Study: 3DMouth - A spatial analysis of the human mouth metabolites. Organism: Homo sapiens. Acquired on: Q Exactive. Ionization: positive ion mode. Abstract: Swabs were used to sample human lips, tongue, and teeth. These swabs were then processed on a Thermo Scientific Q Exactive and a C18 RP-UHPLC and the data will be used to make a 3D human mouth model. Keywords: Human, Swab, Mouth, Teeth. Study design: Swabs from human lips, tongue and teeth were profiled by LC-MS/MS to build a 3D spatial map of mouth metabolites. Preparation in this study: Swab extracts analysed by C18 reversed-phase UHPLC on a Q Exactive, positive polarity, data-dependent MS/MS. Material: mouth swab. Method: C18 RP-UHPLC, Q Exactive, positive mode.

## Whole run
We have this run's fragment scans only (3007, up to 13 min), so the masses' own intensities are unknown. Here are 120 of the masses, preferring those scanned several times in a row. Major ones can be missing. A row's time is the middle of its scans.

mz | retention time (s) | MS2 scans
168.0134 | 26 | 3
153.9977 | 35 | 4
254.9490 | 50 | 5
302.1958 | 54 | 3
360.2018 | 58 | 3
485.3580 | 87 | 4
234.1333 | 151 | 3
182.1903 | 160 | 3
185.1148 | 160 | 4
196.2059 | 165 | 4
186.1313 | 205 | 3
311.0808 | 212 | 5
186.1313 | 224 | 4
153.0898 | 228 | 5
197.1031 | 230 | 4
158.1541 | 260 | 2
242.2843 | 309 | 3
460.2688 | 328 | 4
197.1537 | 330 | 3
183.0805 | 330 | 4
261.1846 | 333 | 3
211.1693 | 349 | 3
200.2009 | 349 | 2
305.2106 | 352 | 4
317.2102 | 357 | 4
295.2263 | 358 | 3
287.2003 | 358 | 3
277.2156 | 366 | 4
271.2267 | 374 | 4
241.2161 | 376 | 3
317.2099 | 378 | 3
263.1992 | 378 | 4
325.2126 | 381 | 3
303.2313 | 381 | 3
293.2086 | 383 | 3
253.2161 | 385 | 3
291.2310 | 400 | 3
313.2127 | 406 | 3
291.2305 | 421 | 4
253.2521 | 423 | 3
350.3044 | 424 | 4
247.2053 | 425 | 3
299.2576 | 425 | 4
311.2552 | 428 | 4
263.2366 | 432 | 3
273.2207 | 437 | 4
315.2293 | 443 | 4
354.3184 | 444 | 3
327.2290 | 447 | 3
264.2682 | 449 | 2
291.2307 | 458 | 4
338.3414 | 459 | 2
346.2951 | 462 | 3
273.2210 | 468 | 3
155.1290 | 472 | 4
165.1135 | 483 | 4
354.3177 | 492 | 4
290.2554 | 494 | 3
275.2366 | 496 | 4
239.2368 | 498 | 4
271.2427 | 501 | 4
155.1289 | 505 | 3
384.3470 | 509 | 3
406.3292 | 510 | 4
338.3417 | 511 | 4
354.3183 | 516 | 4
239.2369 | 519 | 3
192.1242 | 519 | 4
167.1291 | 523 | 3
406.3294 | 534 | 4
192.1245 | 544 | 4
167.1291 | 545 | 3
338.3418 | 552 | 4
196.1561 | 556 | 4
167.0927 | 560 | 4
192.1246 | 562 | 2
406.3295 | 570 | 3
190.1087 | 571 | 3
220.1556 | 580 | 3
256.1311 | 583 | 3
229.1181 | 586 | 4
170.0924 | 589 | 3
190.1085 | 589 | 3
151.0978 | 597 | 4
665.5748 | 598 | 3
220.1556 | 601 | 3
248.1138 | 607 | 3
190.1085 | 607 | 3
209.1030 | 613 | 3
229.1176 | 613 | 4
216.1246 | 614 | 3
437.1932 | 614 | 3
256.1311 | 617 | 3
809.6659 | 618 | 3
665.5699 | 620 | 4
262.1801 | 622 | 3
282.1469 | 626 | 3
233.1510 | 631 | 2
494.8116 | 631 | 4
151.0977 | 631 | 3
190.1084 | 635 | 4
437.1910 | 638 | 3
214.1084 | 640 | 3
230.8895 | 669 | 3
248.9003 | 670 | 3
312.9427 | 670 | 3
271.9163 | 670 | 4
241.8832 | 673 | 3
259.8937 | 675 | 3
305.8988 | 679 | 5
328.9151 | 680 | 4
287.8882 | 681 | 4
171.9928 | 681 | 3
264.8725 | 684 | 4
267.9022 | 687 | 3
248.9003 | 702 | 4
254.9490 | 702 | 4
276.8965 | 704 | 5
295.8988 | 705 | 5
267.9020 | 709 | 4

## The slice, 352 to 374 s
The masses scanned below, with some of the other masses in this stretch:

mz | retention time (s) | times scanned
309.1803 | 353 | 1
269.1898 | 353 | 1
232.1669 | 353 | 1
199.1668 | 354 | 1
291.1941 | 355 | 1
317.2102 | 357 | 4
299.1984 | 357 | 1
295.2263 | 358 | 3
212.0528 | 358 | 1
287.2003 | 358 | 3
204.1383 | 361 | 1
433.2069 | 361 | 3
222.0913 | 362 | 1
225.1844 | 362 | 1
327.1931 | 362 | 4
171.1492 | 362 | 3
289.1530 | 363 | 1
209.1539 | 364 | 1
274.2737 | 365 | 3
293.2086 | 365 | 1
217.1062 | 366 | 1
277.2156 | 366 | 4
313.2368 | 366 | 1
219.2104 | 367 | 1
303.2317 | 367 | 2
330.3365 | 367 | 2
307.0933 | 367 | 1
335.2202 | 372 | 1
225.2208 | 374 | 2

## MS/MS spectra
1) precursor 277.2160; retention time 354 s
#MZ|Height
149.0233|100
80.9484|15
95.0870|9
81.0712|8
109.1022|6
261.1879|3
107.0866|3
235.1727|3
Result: Composition C18H29O2+; not identified further. This scan alone may not settle the call. Some main peaks are unassigned, so the spectrum may be mixed.

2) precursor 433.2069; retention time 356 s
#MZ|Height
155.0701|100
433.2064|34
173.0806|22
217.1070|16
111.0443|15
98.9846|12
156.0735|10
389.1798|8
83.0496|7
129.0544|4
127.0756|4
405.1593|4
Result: Tentatively 1,4,7,14,17,20-hexaoxacyclohexacosane-8,13,21,26-tetrone, O=C1CCCCC(=O)OCCOCCOC(=O)CCCCC(=O)OCCOCCO1 (C20H32O10, [M+H]+). Estimated probability 0.67.
Fragment ions: 83.0496 C5H7O+; 111.0443 C6H7O2+; 127.0756 C7H11O2+; 129.0544 C6H9O3+; 155.0701 C8H11O3+; 173.0806 C8H13O4+; 217.1070 C10H17O5+; 433.2064 C20H33O10+ (precursor)
Structure candidates for C20H32O10 [M+H]+, most likely first: 1,4,7,14,17,20-hexaoxacyclohexacosane-8,13,21,26-tetrone, O=C1CCCCC(=O)OCCOCCOC(=O)CCCCC(=O)OCCOCCO1 0.67; none of these 0.33

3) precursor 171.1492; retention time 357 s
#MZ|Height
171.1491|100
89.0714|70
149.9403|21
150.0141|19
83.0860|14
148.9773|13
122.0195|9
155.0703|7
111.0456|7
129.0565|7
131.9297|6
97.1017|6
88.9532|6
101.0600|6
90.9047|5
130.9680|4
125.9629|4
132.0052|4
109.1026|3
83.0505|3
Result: Likely formula C9H18N2O ([M+H]+, ion C9H19N2O+). Estimated probability 0.76.
Fragment ions: 83.0860 C6H11+; 89.0714 C3H9N2O+; 97.1017 C7H13+; 171.1491 C9H19N2O+ (precursor)

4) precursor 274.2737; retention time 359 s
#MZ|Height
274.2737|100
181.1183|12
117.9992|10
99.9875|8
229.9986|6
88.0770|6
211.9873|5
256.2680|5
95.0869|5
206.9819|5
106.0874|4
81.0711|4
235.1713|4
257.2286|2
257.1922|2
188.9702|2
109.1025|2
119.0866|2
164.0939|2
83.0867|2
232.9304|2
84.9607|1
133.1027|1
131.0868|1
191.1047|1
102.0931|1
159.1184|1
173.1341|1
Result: Composition C16H36NO2+; not identified further.

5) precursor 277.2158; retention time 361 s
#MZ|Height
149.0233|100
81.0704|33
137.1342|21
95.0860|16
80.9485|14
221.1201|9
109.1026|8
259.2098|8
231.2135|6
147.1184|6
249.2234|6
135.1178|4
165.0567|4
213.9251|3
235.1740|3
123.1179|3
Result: Ion formula probably C18H29O2+. This scan alone may not settle the call. Some main peaks are unassigned, so the spectrum may be mixed.

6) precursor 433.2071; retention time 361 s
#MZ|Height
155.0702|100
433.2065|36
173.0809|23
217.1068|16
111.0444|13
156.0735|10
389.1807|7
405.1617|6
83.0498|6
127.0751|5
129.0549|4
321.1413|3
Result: Tentatively 1,4,7,14,17,20-hexaoxacyclohexacosane-8,13,21,26-tetrone, O=C1CCCCC(=O)OCCOCCOC(=O)CCCCC(=O)OCCOCCO1 (C20H32O10, [M+H]+). Estimated probability 0.67. Likely class: Carboxylic acids and derivatives.
Fragment ions: 83.0498 C5H7O+; 111.0444 C6H7O2+; 127.0751 C7H11O2+; 129.0549 C6H9O3+; 155.0702 C8H11O3+; 173.0809 C8H13O4+; 217.1068 C10H17O5+; 389.1807 C18H29O9+; 433.2065 C20H33O10+ (precursor)
Structure candidates for C20H32O10 [M+H]+, most likely first: 1,4,7,14,17,20-hexaoxacyclohexacosane-8,13,21,26-tetrone, O=C1CCCCC(=O)OCCOCCOC(=O)CCCCC(=O)OCCOCCO1 0.67; none of these 0.33

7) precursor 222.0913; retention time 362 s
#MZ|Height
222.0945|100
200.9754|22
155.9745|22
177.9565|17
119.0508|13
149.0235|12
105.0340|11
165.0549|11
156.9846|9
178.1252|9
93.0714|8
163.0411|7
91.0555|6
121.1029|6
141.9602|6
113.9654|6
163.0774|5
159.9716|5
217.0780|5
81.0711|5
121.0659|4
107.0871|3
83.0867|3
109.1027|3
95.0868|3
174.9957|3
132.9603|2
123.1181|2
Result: Likely iron adduct ion: FeC8H22O3+. Estimated probability 0.62.

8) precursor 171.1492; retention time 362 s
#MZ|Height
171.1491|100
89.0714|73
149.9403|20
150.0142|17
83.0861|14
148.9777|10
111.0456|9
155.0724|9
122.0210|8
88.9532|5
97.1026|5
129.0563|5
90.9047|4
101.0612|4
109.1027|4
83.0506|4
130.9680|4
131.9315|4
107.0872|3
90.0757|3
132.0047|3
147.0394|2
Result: Likely formula C9H18N2O ([M+H]+, ion C9H19N2O+). Estimated probability 0.76.
Fragment ions: 83.0861 C6H11+; 89.0714 C3H9N2O+; 171.1491 C9H19N2O+ (precursor)

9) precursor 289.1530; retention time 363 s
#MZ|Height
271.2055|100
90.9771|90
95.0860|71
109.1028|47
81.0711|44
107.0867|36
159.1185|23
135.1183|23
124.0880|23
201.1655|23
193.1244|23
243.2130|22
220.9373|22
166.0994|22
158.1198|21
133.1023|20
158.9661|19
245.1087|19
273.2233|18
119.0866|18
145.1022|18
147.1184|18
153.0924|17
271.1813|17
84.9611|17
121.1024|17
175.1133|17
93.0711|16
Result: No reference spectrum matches. No formula scored well. Fragments with one fitting formula: 153.0924 C9H13O2+, 145.1022 C11H13+, 133.1023 C10H13+, 121.1024 C9H13+, 119.0866 C9H11+, 107.0867 C8H11+, 95.0860 C7H11+.

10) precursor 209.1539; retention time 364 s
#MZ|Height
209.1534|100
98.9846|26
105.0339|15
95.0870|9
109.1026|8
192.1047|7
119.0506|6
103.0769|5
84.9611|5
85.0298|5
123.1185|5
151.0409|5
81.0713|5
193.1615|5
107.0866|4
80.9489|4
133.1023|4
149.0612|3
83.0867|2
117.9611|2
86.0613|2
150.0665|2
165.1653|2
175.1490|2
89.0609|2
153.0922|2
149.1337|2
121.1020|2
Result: Ion formula probably C13H21O2+. The call may need more than this one scan.

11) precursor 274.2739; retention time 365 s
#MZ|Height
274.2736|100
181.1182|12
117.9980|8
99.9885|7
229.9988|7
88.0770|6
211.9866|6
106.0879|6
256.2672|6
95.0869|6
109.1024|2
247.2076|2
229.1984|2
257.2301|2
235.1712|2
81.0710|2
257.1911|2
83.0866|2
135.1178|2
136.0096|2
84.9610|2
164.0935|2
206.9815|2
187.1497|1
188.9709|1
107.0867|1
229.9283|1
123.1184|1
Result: Composition C16H36NO2+; not identified further.

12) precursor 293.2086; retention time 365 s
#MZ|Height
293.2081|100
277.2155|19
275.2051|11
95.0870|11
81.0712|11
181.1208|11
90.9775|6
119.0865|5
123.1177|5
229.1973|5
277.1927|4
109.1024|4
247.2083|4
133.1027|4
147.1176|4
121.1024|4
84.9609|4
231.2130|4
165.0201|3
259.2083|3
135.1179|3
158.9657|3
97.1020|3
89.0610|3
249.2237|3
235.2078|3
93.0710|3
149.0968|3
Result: Composition C16H30NaO3+; not identified further. Another ion of the same compound would help confirm this.

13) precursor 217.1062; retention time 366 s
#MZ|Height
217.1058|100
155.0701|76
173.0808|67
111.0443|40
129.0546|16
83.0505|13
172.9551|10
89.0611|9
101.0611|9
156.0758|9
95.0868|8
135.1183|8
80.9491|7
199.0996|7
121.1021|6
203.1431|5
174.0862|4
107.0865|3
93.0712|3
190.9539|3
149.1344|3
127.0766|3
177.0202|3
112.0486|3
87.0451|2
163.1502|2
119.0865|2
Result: Ion formula probably C9H14N4NaO+. This scan alone may not settle the call.

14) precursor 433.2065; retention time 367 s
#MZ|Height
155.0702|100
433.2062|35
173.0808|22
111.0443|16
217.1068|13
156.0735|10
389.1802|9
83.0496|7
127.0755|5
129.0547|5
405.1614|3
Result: Tentatively 1,4,7,14,17,20-hexaoxacyclohexacosane-8,13,21,26-tetrone, O=C1CCCCC(=O)OCCOCCOC(=O)CCCCC(=O)OCCOCCO1 (C20H32O10, [M+H]+). Estimated probability 0.67. Likely class: Carboxylic acids and derivatives.
Fragment ions: 83.0496 C5H7O+; 111.0443 C6H7O2+; 127.0755 C7H11O2+; 129.0547 C6H9O3+; 155.0702 C8H11O3+; 173.0808 C8H13O4+; 217.1068 C10H17O5+; 389.1802 C18H29O9+; 433.2062 C20H33O10+ (precursor)
Structure candidates for C20H32O10 [M+H]+, most likely first: 1,4,7,14,17,20-hexaoxacyclohexacosane-8,13,21,26-tetrone, O=C1CCCCC(=O)OCCOCCOC(=O)CCCCC(=O)OCCOCCO1 0.67; none of these 0.33

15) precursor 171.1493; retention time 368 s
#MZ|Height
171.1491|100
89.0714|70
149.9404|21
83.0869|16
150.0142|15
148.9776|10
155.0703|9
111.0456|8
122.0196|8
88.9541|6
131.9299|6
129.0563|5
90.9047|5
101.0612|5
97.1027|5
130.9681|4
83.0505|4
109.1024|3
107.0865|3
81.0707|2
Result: Likely formula C9H18N2O ([M+H]+, ion C9H19N2O+).

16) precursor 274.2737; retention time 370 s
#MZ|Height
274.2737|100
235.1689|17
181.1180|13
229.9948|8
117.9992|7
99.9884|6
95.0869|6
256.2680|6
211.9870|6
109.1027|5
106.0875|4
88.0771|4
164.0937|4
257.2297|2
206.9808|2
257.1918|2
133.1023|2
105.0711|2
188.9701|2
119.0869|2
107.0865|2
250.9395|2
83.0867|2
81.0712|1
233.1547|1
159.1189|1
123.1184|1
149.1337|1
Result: Ion formula probably C16H36NO2+.

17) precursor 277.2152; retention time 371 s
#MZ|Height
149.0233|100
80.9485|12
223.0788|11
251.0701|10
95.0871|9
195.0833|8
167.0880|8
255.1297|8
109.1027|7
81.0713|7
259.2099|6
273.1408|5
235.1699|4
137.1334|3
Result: Ion formula probably C18H29O2+. This scan alone may not settle the call. Some main peaks are unassigned, so the spectrum may be mixed.

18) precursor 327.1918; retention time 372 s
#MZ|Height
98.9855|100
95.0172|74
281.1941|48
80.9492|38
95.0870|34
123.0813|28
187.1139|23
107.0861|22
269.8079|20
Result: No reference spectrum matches. No formula scored well. Fragments with one fitting formula: 123.0813 C8H11O+, 107.0861 C8H11+.

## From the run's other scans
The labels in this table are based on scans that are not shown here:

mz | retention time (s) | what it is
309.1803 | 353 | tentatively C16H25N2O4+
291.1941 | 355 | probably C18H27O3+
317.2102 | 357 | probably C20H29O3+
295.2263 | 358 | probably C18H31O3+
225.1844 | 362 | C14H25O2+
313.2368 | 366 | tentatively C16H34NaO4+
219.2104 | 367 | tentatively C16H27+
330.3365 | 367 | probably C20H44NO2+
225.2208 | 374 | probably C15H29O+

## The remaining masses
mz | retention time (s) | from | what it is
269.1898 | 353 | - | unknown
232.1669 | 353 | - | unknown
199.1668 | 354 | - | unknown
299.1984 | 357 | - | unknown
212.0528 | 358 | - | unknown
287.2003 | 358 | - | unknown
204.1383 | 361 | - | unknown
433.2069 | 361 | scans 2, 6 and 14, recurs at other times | tentatively 1,4,7,14,17,20-hexaoxacyclohexacosane-8,13,21,26-tetrone, C20H32O10 [M+H]+, usually a lab contaminant (perhaps background, or a peak's tail)
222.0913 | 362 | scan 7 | probably an iron adduct ion
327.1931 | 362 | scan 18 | unknown
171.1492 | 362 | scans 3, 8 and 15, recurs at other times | probably C9H18N2O [M+H]+ (perhaps background, or a peak's tail)
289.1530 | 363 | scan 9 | unknown
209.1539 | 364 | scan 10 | tentatively C13H21O2+
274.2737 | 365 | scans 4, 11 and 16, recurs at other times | probably C16H36NO2+ (perhaps background, or a peak's tail)
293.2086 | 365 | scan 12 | probably C16H30NaO3+
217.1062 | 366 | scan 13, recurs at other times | tentatively C9H14N4NaO+ (perhaps background, or a peak's tail)
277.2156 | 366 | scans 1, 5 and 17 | probably C18H29O2+ (the spectrum may be mixed)
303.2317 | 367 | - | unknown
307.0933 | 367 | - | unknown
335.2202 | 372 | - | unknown